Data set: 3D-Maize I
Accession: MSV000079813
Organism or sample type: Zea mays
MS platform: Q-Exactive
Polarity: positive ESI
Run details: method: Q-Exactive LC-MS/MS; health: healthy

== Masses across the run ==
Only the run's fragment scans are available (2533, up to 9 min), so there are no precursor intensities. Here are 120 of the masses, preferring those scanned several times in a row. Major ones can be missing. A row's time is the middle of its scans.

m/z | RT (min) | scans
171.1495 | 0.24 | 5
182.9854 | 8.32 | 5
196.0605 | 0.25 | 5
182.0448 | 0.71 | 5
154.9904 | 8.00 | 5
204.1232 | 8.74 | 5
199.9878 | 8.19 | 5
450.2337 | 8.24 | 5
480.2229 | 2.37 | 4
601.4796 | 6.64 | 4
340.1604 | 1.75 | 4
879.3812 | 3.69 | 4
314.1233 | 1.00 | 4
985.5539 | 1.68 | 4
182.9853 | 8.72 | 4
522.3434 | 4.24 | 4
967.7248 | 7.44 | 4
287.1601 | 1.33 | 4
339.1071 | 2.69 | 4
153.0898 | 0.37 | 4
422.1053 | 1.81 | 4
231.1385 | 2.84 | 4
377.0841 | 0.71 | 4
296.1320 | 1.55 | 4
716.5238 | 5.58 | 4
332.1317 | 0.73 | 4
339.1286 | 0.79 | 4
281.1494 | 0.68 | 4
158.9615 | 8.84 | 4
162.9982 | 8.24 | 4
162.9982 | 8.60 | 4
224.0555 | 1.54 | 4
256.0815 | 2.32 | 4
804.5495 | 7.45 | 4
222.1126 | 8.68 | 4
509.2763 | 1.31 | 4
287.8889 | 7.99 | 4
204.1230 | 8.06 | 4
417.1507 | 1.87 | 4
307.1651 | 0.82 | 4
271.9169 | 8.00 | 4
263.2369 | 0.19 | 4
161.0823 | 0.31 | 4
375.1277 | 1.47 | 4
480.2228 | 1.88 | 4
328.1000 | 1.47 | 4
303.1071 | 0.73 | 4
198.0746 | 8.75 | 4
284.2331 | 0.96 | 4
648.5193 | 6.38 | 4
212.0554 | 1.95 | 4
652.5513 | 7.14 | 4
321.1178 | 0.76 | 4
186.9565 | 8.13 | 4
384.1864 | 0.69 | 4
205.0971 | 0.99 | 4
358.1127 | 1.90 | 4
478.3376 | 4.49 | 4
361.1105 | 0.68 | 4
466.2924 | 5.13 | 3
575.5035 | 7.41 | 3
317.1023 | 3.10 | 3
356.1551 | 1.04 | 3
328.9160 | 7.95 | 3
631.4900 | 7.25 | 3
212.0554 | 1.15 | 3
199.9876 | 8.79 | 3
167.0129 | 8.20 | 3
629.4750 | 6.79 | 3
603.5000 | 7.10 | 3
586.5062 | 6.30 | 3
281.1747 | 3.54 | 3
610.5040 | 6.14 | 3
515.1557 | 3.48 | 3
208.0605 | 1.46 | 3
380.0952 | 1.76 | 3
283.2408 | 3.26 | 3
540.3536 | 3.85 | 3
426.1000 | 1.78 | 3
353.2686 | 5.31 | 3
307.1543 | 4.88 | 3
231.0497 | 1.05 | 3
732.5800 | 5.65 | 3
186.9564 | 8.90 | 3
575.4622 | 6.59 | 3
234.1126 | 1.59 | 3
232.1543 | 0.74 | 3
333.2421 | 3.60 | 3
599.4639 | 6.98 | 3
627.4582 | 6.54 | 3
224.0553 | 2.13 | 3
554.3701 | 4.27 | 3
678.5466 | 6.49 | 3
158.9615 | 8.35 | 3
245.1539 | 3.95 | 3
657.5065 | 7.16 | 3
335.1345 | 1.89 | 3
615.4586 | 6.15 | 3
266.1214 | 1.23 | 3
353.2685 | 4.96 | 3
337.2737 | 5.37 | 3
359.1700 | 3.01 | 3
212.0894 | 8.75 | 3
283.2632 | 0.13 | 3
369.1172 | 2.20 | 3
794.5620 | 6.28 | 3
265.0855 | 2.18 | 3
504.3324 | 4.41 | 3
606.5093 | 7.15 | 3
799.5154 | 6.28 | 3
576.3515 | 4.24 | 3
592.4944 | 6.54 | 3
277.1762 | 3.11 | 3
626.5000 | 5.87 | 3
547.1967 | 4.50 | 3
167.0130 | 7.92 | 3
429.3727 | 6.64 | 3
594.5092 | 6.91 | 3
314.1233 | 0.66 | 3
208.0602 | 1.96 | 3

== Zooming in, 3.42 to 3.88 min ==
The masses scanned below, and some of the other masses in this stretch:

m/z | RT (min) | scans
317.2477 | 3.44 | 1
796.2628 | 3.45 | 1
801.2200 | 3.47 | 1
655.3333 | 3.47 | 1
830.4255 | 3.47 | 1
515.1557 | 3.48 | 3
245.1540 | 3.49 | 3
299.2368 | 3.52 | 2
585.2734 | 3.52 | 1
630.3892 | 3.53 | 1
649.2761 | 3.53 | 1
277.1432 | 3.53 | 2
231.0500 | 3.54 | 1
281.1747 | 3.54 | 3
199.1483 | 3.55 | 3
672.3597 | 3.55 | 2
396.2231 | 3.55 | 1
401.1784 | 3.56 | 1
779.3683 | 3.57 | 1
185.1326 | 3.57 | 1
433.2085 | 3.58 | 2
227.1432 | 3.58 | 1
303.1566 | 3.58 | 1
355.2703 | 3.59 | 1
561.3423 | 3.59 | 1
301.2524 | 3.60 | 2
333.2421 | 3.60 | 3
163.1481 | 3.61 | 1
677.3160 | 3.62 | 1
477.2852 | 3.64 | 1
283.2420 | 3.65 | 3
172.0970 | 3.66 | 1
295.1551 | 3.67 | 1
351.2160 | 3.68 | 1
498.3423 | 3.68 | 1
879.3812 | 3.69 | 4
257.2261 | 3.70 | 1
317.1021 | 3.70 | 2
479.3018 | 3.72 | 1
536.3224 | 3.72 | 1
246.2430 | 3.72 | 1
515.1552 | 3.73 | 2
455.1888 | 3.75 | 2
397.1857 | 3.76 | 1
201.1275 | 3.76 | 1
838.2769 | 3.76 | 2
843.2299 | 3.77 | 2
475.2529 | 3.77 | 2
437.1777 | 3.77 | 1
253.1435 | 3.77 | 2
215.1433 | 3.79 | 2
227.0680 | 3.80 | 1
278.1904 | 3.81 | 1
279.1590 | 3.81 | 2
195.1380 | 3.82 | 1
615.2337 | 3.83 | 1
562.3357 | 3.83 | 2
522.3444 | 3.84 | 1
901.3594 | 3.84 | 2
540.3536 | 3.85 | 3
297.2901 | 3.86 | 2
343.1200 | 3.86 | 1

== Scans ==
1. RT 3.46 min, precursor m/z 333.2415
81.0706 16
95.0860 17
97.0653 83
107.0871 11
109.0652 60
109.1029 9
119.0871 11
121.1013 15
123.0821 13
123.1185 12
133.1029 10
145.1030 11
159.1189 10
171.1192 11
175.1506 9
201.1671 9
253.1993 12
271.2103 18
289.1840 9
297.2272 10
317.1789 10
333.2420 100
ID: Ranked ion formulas (unconfirmed): C21H33O3+ 0.34. Low-mass fragments fit 121.1013 C9H13+, 109.0652 C7H9O+, 97.0653 C6H9O+, 95.0860 C7H11+, 81.0706 C6H9+.

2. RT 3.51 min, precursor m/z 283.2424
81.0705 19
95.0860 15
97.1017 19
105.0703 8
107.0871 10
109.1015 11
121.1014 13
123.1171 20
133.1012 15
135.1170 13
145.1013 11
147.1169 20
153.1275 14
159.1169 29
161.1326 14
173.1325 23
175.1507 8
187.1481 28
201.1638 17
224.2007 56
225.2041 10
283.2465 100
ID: Low-mass fragments fit 173.1325 C13H17+, 161.1326 C12H17+, 159.1169 C12H15+, 147.1169 C11H15+, 145.1013 C11H13+, 135.1170 C10H15+, 133.1012 C10H13+, 123.1171 C9H15+, 121.1014 C9H13+, 109.1015 C8H13+, 105.0703 C8H9+, 97.1017 C7H13+, 95.0860 C7H11+, 81.0705 C6H9+.

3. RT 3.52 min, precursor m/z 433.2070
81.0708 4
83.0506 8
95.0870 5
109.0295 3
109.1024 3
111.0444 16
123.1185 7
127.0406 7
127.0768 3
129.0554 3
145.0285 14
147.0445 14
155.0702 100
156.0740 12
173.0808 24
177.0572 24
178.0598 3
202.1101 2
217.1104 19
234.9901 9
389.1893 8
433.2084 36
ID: [M+H]+ of C20H32O10; best candidate, uncertain: 1,4,7,14,17,20-hexaoxacyclohexacosane-8,13,21,26-tetrone, O=C1CCCCC(=O)OCCOCCOC(=O)CCCCC(=O)OCCOCCO1. (p = 0.61). Likely class: Carboxylic acids and derivatives. This scan alone may not settle the call.
Peak assignments:
  111.0444 = C6H7O2+
  145.0285 = C9H5O2+
  147.0445 = C9H7O2+
  155.0702 = C8H11O3+
  173.0808 = C8H13O4+
  433.2084 = precursor
Chance of each structure for C20H32O10 [M+H]+:
  1,4,7,14,17,20-hexaoxacyclohexacosane-8,13,21,26-tetrone, O=C1CCCCC(=O)OCCOCCOC(=O)CCCCC(=O)OCCOCCO1: 0.61
  something else: 0.39

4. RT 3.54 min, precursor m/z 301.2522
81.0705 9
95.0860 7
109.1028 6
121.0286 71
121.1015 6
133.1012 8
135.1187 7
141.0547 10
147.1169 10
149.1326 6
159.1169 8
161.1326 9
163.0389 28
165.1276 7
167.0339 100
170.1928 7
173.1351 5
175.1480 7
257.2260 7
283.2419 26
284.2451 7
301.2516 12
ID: Tentative composition C21H33O+. Much of the strong signal is not assigned to this ion.

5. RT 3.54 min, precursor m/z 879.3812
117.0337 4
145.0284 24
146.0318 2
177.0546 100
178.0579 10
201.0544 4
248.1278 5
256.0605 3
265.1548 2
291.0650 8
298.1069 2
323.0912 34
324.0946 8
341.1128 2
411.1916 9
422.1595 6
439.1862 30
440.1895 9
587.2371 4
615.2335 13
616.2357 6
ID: Ion C48H55N4O12+, likely [M+H]+ of C48H54N4O12; structure open. (p = 0.72).
Peak assignments:
  145.0284 = C9H5O2+
  177.0546 = C10H9O3+
  248.1278 = C14H18NO3+
  291.0650 = C18H11O4+
  323.0912 = C19H15O5+
  411.1916 = C23H27N2O5+
  439.1862 = C24H27N2O6+

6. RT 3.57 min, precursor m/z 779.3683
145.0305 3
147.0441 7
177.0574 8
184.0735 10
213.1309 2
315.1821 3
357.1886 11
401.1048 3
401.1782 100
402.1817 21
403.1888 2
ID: Ion C34H60NaO18+, likely [2M+Na]+ of C17H30O9; structure open. This ion alone may not settle the call. (p = 0.92).
Peak assignments:
  147.0441 = C9H7O2+
  357.1886 = C16H30NaO7+
  401.1782 = C17H30NaO9+

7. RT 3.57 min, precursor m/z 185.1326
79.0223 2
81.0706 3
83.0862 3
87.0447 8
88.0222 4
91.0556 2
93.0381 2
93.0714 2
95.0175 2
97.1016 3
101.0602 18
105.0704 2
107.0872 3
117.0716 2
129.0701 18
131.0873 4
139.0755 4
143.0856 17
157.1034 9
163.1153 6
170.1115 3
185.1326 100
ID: Tentative composition C14H17+.

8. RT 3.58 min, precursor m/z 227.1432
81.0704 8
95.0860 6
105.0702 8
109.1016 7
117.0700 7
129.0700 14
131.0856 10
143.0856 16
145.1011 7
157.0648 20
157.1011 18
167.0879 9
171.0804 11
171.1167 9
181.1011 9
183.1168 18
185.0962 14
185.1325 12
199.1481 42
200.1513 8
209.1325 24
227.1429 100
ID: Ion formula C16H19O+; adduct and structure open. Possibly formed in the source. (p = 0.99).
Peak assignments:
  81.0704 = C6H9+
  95.0860 = C7H11+
  105.0702 = C8H9+
  109.1016 = C8H13+
  117.0700 = C9H9+
  129.0700 = C10H9+ loss of C6H10O
  131.0856 = C10H11+ loss of C6H8O
  143.0856 = C11H11+ loss of C5H8O
  145.1011 = C11H13+ loss of C5H6O
  157.0648 = C11H9O+ loss of C5H10
  157.1011 = C12H13+ loss of C4H6O
  171.0804 = C12H11O+ loss of C4H8
  171.1167 = C13H15+ loss of C3H4O
  181.1011 = C14H13+ loss of C2H6O
  183.1168 = C14H15+ loss of C2H4O
  185.0962 = C13H13O+ loss of C3H6
  185.1325 = C14H17+ loss of C2H2O
  199.1481 = C15H19+ loss of CO
  209.1325 = C16H17+ loss of H2O
  227.1429 = precursor

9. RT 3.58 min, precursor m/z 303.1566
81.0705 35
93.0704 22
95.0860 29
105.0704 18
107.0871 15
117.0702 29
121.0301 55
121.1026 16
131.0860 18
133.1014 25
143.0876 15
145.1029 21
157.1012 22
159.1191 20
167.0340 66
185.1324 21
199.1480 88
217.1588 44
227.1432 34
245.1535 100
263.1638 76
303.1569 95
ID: Tentative composition C16H24NaO4+. (p = 0.69).
Peak assignments:
  81.0705 = C6H9+
  93.0704 = C7H9+
  95.0860 = C7H11+
  105.0704 = C8H9+
  117.0702 = C9H9+
  131.0860 = C10H11+
  133.1014 = C10H13+
  157.1012 = C12H13+
  167.0340 = C8H7O4+
  185.1324 = C14H17+
  199.1480 = C15H19+
  217.1588 = C15H21O+ loss of CH3NaO3
  227.1432 = C16H19O+
  245.1535 = C16H21O2+
  303.1569 = precursor

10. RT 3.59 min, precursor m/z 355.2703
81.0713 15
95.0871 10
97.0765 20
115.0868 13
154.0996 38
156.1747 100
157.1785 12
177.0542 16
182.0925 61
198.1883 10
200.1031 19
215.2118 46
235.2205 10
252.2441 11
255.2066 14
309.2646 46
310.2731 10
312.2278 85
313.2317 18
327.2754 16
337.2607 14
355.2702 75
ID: Ranked ion formulas (unconfirmed): C18H35N4O3+ 0.87. The first would be C18H34N4O3 as [M+H]+. Under C18H35N4O3+: fragment formulas: 337.2607 C18H33N4O2+, 327.2754 C17H35N4O2+, 312.2278 C16H30N3O3+, 309.2646 C17H33N4O+, 255.2066 C14H27N2O2+, 252.2441 C15H30N3+, 215.2118 C12H27N2O+, 200.1031 C8H14N3O3+, 182.0925 C8H12N3O2+, 177.0542 C10H9O3+, 156.1747 C10H22N+, 115.0868 C5H11N2O+, 97.0765 C5H9N2+. Neutral losses: H2O to 337.2607, CO to 327.2754, CH2O2 to 309.2646.

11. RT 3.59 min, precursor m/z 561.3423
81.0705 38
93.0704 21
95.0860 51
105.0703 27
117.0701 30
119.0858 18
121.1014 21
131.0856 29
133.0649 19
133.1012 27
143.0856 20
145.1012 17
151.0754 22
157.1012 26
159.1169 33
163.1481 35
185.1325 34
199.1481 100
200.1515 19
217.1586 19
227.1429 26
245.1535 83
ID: Ion formula C32H49O8+; adduct and structure open. (p = 1.00).
Peak assignments:
  81.0705 = C6H9+
  93.0704 = C7H9+
  95.0860 = C7H11+
  105.0703 = C8H9+
  117.0701 = C9H9+
  119.0858 = C9H11+
  121.1014 = C9H13+
  131.0856 = C10H11+
  133.0649 = C9H9O+
  133.1012 = C10H13+
  143.0856 = C11H11+
  145.1012 = C11H13+
  151.0754 = C9H11O2+
  157.1012 = C12H13+
  159.1169 = C12H15+
  163.1481 = C12H19+
  185.1325 = C14H17+
  199.1481 = C15H19+
  217.1586 = C15H21O+
  227.1429 = C16H19O+
  245.1535 = C16H21O2+
Chance of each structure for C16H24O4 [2M+H]+:
  CC1CCCC=CC2CC(O)CC2C(O)C=CC(=O)O1: 0.25
  CC1CCCC=CC2CC(O)CC2(O)CC=CC(=O)O1: 0.05
  6alpha-hydroxybrefeldin C, CC1CCCC=CC2CCC(O)C2C(O)C=CC(=O)O1: 0.04
  4-epi-8alpha-hydroxy-15-epi-brefeldin C, CC1CCCC=CC2C(O)CCC2C(O)C=CC(=O)O1: 0.04
  something else: 0.62

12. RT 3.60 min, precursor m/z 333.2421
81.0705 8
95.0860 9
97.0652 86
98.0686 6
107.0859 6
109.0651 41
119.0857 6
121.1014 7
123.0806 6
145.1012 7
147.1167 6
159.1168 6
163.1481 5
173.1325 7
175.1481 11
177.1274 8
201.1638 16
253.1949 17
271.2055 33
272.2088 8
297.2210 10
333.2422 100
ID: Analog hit: Testosterone propionate | CCC(=O)OC1CCC2C3CC=C4CC(=O)CCC4(C)C3CCC12C | [M+H]+ | delta -12.0000 | -C. Likely C21H32O3, observed as [M+H]+. The formula is firmer than the structure.
Peak assignments:
  81.0705 = C6H9+
  95.0860 = C7H11+
  97.0652 = C6H9O+
  107.0859 = C8H11+
  109.0651 = C7H9O+
  119.0857 = C9H11+
  121.1014 = C9H13+
  123.0806 = C8H11O+
  145.1012 = C11H13+
  147.1167 = C11H15+
  159.1168 = C12H15+
  163.1481 = C12H19+
  173.1325 = C13H17+
  175.1481 = C13H19+
  177.1274 = C12H17O+
  201.1638 = C15H21+
  253.1949 = C19H25+
  271.2055 = C19H27O+ loss of C2H6O2
  333.2422 = precursor

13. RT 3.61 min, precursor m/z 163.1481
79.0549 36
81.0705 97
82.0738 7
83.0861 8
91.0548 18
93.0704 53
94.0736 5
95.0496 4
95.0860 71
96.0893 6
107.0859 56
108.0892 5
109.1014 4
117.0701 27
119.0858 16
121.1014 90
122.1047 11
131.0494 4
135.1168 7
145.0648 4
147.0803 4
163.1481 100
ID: Ion formula C12H19+; adduct and structure open. (p = 1.00).
Peak assignments:
  79.0549 = C6H7+ loss of C6H12
  81.0705 = C6H9+ loss of C6H10
  83.0861 = C6H11+ loss of C6H8
  91.0548 = C7H7+ loss of C5H12
  93.0704 = C7H9+ loss of C5H10
  95.0860 = C7H11+ loss of C5H8
  107.0859 = C8H11+ loss of C4H8
  109.1014 = C8H13+ loss of C4H6
  119.0858 = C9H11+ loss of C3H8
  121.1014 = C9H13+ loss of C3H6
  135.1168 = C10H15+ loss of C2H4
  163.1481 = precursor

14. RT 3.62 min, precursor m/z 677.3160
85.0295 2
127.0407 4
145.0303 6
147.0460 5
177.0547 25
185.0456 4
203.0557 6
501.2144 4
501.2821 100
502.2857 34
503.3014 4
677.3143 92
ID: Tentative composition C33H50NaO13+. (p = 0.73).
Peak assignments:
  177.0547 = C10H9O3+
  203.0557 = C8H11O6+
  501.2821 = C27H42NaO7+
  677.3143 = precursor

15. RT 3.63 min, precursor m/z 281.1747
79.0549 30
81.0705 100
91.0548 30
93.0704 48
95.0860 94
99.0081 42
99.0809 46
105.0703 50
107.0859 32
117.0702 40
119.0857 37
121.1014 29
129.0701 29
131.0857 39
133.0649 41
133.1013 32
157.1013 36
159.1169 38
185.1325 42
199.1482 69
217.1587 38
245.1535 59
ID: 12,15-dihydroxy-7-methyl-8-oxabicyclo[11.3.0]hexadeca-2,10-dien-9-one, C16H24O4, [M+H]+, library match (level 2). SMILES C1=CC(=O)OC(C)CCCC=CC2CC(O)CC2C1O.
Peak assignments:
  79.0549 = C6H7+
  81.0705 = C6H9+
  91.0548 = C7H7+
  93.0704 = C7H9+
  95.0860 = C7H11+
  99.0081 = C4H3O3+
  99.0809 = C6H11O+
  105.0703 = C8H9+
  107.0859 = C8H11+
  117.0702 = C9H9+
  119.0857 = C9H11+
  121.1014 = C9H13+
  129.0701 = C10H9+
  131.0857 = C10H11+
  133.0649 = C9H9O+
  133.1013 = C10H13+
  159.1169 = C12H15+
  185.1325 = C14H17+
  199.1482 = C15H19+
  217.1587 = C15H21O+ loss of CH2O2 + H2O
  245.1535 = C16H21O2+ loss of 2 H2O

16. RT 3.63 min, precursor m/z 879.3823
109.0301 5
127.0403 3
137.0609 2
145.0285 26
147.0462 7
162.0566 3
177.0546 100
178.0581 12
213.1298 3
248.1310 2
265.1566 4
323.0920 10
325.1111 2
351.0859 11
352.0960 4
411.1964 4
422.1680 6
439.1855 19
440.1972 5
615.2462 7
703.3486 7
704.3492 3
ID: Ion C48H55N4O12+, likely [M+H]+ of C48H54N4O12; structure open. This scan alone may not settle the call. (p = 0.81).
Peak assignments:
  145.0285 = C9H5O2+
  177.0546 = C10H9O3+
  265.1566 = C14H21N2O3+
  440.1972 = C27H26N3O3+

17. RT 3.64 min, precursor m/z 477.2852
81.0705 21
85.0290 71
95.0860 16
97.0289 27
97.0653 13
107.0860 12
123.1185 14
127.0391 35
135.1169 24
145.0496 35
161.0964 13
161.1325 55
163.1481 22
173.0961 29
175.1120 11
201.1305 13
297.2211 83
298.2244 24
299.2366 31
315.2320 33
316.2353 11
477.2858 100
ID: Ranked ion formulas (unconfirmed): C27H41O7+ 0.75. The first would be C27H40O7 as [M+H]+. Under C27H41O7+: fragment formulas: 315.2320 C21H31O2+, 299.2366 C21H31O+, 297.2211 C21H29O+, 175.1120 C12H15O+, 173.0961 C12H13O+, 163.1481 C12H19+, 161.1325 C12H17+, 161.0964 C11H13O+, 145.0496 C6H9O4+, 135.1169 C10H15+, 127.0391 C6H7O3+, 107.0860 C8H11+, 97.0653 C6H9O+, 97.0289 C5H5O2+, 95.0860 C7H11+, 85.0290 C4H5O2+, 81.0705 C6H9+. Neutral losses: C6H10O5 to 315.2320, C6H12O6 to 297.2211.

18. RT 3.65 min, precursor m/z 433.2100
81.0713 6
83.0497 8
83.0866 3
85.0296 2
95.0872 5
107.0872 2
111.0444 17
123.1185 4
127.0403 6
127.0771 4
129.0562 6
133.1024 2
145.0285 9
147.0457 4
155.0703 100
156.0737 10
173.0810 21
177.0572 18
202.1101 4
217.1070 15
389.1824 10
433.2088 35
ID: Low-mass fragments fit 111.0444 C6H7O2+, 83.0497 C5H7O+.

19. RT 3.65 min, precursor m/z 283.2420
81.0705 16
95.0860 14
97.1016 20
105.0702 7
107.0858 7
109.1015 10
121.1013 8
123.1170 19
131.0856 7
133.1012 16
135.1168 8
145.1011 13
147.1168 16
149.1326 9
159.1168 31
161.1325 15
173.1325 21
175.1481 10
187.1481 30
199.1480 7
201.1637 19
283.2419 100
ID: Ion formula C21H31+; adduct and structure open. (p = 0.95).
Peak assignments:
  81.0705 = C6H9+
  95.0860 = C7H11+
  97.1016 = C7H13+
  105.0702 = C8H9+
  107.0858 = C8H11+
  109.1015 = C8H13+
  121.1013 = C9H13+
  123.1170 = C9H15+
  131.0856 = C10H11+
  133.1012 = C10H13+
  135.1168 = C10H15+
  145.1011 = C11H13+
  147.1168 = C11H15+
  149.1326 = C11H17+
  159.1168 = C12H15+
  161.1325 = C12H17+
  173.1325 = C13H17+
  175.1481 = C13H19+
  187.1481 = C14H19+ loss of C7H12
  199.1480 = C15H19+ loss of C6H12
  201.1637 = C15H21+ loss of C6H10
  283.2419 = precursor
Chance of each structure for C21H34O2 [M+H-2H2O]+:
  C=CC1CCC2C3C(O)CC4CC(O)CCC4(C)C3CCC12C: 0.11
  C=CC1CCC2C3CCC4CC(O)CCC4(C)C3CC(O)C12C: 0.09
  something else: 0.80

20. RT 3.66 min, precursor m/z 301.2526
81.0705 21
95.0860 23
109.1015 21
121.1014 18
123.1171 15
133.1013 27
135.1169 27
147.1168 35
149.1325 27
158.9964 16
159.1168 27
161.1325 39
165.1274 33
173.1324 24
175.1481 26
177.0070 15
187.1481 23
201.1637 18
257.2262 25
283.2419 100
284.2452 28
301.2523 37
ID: Ion formula C21H33O+; adduct and structure open. (p = 1.00). Likely class: Steroids and steroid derivatives.
Peak assignments:
  81.0705 = C6H9+
  95.0860 = C7H11+
  109.1015 = C8H13+
  121.1014 = C9H13+
  123.1171 = C9H15+
  133.1013 = C10H13+
  135.1169 = C10H15+
  147.1168 = C11H15+
  149.1325 = C11H17+
  159.1168 = C12H15+
  161.1325 = C12H17+
  165.1274 = C11H17O+
  173.1324 = C13H17+
  175.1481 = C13H19+
  187.1481 = C14H19+
  201.1637 = C15H21+
  257.2262 = C19H29+ loss of C2H4O
  283.2419 = C21H31+ loss of H2O
  301.2523 = precursor

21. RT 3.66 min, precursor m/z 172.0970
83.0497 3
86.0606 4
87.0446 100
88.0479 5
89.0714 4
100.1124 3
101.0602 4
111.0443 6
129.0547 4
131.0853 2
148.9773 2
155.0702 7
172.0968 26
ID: Ion formula C8H14NO3+; adduct and structure open. (p = 0.99).
Peak assignments:
  87.0446 = C4H7O2+ loss of C4H7NO
  111.0443 = C6H7O2+ loss of C2H7NO
  129.0547 = C6H9O3+ loss of C2H5N
  155.0702 = C8H11O3+ loss of NH3
  172.0968 = precursor

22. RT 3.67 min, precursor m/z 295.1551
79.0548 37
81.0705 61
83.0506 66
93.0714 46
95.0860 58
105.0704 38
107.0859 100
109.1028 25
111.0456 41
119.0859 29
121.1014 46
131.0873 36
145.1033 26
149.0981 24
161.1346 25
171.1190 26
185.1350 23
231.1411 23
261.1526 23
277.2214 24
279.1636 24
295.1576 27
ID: Tentative composition C16H23O5+. This ion alone may not settle the call.

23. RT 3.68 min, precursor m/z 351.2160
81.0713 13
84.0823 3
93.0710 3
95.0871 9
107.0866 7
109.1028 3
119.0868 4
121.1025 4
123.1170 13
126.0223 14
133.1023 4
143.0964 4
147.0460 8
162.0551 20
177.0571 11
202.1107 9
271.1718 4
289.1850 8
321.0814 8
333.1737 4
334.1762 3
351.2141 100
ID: Low-mass fragments fit 133.1023 C10H13+, 123.1170 C9H15+.

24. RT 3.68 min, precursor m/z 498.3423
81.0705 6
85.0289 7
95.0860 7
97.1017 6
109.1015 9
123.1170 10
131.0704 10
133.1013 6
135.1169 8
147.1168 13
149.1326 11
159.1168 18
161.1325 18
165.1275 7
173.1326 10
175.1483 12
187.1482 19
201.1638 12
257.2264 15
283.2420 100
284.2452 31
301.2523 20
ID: Ion C27H48NO7+, likely [M+NH4]+ of C27H44O7; structure open. (p = 0.91). Likely class: Steroids and steroid derivatives.
Peak assignments:
  81.0705 = C6H9+
  85.0289 = C4H5O2+
  95.0860 = C7H11+
  97.1017 = C7H13+
  109.1015 = C8H13+
  123.1170 = C9H15+
  131.0704 = C6H11O3+
  133.1013 = C10H13+
  135.1169 = C10H15+
  147.1168 = C11H15+
  149.1326 = C11H17+
  159.1168 = C12H15+
  161.1325 = C12H17+
  165.1275 = C11H17O+
  173.1326 = C13H17+
  175.1483 = C13H19+
  187.1482 = C14H19+
  201.1638 = C15H21+
  257.2264 = C19H29+
  301.2523 = C21H33O+
Chance of each structure for C27H44O7 [M+NH4]+:
  CC(OC1OC(CO)C(O)C(O)C1O)C1CCC2C3CC=C4CC(O)CCC4(C)C3CCC12C: 0.13
  CC(O)C1CCC2C3CC=C4CC(OC5OC(CO)C(O)C(O)C5O)CCC4(C)C3CCC12C (in silico): 0.07
  something else: 0.80

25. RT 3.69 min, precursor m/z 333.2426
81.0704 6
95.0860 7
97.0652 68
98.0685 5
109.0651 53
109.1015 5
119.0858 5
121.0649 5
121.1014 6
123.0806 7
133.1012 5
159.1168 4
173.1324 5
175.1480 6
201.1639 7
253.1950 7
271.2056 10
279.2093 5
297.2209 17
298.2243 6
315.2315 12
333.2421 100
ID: Ion formula C21H33O3+; adduct and structure open. (p = 1.00).
Peak assignments:
  81.0704 = C6H9+
  95.0860 = C7H11+
  97.0652 = C6H9O+
  109.0651 = C7H9O+
  109.1015 = C8H13+
  119.0858 = C9H11+
  121.0649 = C8H9O+
  121.1014 = C9H13+
  123.0806 = C8H11O+
  133.1012 = C10H13+
  159.1168 = C12H15+
  173.1324 = C13H17+
  175.1480 = C13H19+
  201.1639 = C15H21+
  253.1950 = C19H25+
  271.2056 = C19H27O+ loss of C2H6O2
  297.2209 = C21H29O+ loss of 2 H2O
  315.2315 = C21H31O2+ loss of H2O
  333.2421 = precursor

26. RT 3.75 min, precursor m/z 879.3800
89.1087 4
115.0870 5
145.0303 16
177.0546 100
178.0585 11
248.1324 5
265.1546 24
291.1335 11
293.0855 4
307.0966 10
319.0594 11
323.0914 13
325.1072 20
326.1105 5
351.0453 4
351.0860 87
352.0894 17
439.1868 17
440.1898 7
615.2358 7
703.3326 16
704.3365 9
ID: Ion C48H55N4O12+, likely [M+H]+ of C48H54N4O12; structure open. (p = 0.86).
Peak assignments:
  115.0870 = C5H11N2O+
  177.0546 = C10H9O3+
  265.1546 = C14H21N2O3+
  291.1335 = C15H19N2O4+
  307.0966 = C19H15O4+
  323.0914 = C19H15O5+
  325.1072 = C19H17O5+
  351.0860 = C20H15O6+
  439.1868 = C24H27N2O6+
  615.2358 = C34H35N2O9+

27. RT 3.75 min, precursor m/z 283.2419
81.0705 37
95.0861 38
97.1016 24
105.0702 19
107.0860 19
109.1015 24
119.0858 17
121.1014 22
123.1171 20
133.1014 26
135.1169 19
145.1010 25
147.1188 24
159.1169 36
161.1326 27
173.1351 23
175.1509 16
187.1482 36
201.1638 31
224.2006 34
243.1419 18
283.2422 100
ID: Ion formula C21H31+; adduct and structure open. (p = 0.95).
Peak assignments:
  81.0705 = C6H9+
  95.0861 = C7H11+
  97.1016 = C7H13+
  105.0702 = C8H9+
  107.0860 = C8H11+
  109.1015 = C8H13+
  119.0858 = C9H11+
  121.1014 = C9H13+
  123.1171 = C9H15+
  133.1014 = C10H13+
  135.1169 = C10H15+
  145.1010 = C11H13+
  159.1169 = C12H15+
  161.1326 = C12H17+
  187.1482 = C14H19+ loss of C7H12
  201.1638 = C15H21+ loss of C6H10
  283.2422 = precursor
Chance of each structure for C21H34O2 [M+H-2H2O]+:
  C=CC1CCC2C3C(O)CC4CC(O)CCC4(C)C3CCC12C: 0.11
  C=CC1CCC2C3CCC4CC(O)CCC4(C)C3CC(O)C12C: 0.09
  something else: 0.80

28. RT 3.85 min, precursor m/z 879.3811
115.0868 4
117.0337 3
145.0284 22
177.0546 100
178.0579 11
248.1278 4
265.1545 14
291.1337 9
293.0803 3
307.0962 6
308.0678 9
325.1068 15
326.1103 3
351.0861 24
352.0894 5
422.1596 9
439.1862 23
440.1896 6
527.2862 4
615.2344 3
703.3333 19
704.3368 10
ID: Ion C48H55N4O12+, likely [M+H]+ of C48H54N4O12; structure open. (p = 0.87).
Peak assignments:
  145.0284 = C9H5O2+
  177.0546 = C10H9O3+
  265.1545 = C14H21N2O3+
  291.1337 = C15H19N2O4+
  307.0962 = C19H15O4+
  308.0678 = C16H10N3O4+
  325.1068 = C19H17O5+
  351.0861 = C20H15O6+
  422.1596 = C24H24NO6+
  439.1862 = C24H27N2O6+

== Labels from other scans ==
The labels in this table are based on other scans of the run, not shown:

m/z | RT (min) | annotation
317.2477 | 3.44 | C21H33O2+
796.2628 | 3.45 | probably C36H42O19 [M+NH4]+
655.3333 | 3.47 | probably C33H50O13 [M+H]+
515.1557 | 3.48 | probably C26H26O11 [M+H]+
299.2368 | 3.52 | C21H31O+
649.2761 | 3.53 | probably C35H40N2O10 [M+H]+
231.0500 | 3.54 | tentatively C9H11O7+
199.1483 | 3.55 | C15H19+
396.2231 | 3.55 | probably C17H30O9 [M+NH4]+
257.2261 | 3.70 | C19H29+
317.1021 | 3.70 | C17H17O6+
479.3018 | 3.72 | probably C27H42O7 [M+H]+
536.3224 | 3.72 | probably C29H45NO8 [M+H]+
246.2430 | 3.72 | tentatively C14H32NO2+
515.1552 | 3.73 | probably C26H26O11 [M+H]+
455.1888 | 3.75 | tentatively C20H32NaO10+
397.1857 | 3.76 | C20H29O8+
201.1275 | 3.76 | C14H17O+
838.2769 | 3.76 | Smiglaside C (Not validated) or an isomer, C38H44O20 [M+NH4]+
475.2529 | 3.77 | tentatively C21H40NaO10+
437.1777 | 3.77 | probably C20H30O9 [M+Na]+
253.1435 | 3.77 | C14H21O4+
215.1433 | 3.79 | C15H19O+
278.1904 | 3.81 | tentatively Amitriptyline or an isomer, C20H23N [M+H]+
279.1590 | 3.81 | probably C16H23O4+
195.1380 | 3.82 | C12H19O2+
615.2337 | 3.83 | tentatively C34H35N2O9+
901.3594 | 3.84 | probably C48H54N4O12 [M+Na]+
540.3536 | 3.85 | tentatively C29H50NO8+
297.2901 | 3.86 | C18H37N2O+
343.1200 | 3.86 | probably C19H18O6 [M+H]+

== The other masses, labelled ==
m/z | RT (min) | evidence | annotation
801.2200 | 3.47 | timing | probably [M+Na]+ of the molecule that gives 796.2628 (C36H42O19)
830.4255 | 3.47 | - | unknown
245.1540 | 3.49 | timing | probably [M+H-2H2O]+ of the molecule that gives 281.1747 (C16H24O4)
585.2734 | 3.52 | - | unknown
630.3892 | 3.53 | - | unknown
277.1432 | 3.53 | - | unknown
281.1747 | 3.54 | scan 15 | putatively 12,15-dihydroxy-7-methyl-8-oxabicyclo[11.3.0]hexadeca-2,10-dien-9-one, C16H24O4 [M+H]+
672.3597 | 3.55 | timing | probably [M+NH4]+ of the molecule that gives 655.3333 (C33H50O13)
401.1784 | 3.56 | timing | probably [M+Na]+ of the molecule that gives 396.2231 (C17H30O9)
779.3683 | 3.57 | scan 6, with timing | probably [2M+Na]+ of the molecule that gives 396.2231 (C17H30O9)
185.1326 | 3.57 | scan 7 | tentatively C14H17+
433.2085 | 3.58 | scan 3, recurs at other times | tentatively 1,4,7,14,17,20-hexaoxacyclohexacosane-8,13,21,26-tetrone, C20H32O10 [M+H]+, usually a lab contaminant (perhaps background, or a peak's tail)
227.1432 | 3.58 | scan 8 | C16H19O+
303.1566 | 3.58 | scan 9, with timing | probably [M+Na]+ of the molecule that gives 281.1747 (C16H24O4)
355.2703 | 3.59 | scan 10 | unknown
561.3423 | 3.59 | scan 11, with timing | probably [2M+H]+ of the molecule that gives 281.1747 (C16H24O4)
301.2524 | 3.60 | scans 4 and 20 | tentatively C21H33O+ (the spectrum may be mixed)
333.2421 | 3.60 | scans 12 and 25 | probably C21H32O3 [M+H]+
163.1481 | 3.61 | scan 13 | C12H19+
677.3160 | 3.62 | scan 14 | tentatively C33H50NaO13+
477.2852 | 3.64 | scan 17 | unknown
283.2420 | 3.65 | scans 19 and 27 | C21H31+
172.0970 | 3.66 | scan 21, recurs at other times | C8H14NO3+ (perhaps background, or a peak's tail)
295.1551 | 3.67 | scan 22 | tentatively C16H23O5+
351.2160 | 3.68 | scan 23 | unknown
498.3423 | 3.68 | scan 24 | probably C27H44O7 [M+NH4]+
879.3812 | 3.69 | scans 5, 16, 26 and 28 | probably C48H54N4O12 [M+H]+
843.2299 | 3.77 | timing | probably [M+Na]+ of the molecule that gives 838.2769 (Smiglaside C (Not validated) or an isomer)
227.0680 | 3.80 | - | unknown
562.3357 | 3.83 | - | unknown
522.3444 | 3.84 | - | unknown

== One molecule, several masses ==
- At 3.45 min, 2 masses probably come from one molecule, C36H42O19: 796.2628 [M+NH4]+ and 801.2200 [M+Na]+.
- At 3.47 min, 2 masses probably come from one molecule, C33H50O13: 655.3333 [M+H]+ and 672.3597 [M+NH4]+.
- At 3.54 min, 4 masses probably come from one molecule, putatively 12,15-dihydroxy-7-methyl-8-oxabicyclo[11.3.0]hexadeca-2,10-dien-9-one (C16H24O4): 281.1747 [M+H]+, 303.1566 [M+Na]+, 245.1540 [M+H-2H2O]+ and 561.3423 [2M+H]+.
- At 3.55 min, 3 masses probably come from one molecule, C17H30O9: 396.2231 [M+NH4]+, 401.1784 [M+Na]+ and 779.3683 [2M+Na]+.
- At 3.76 min, 2 masses probably come from one molecule, Smiglaside C (Not validated) or an isomer (C38H44O20): 838.2769 [M+NH4]+ and 843.2299 [M+Na]+.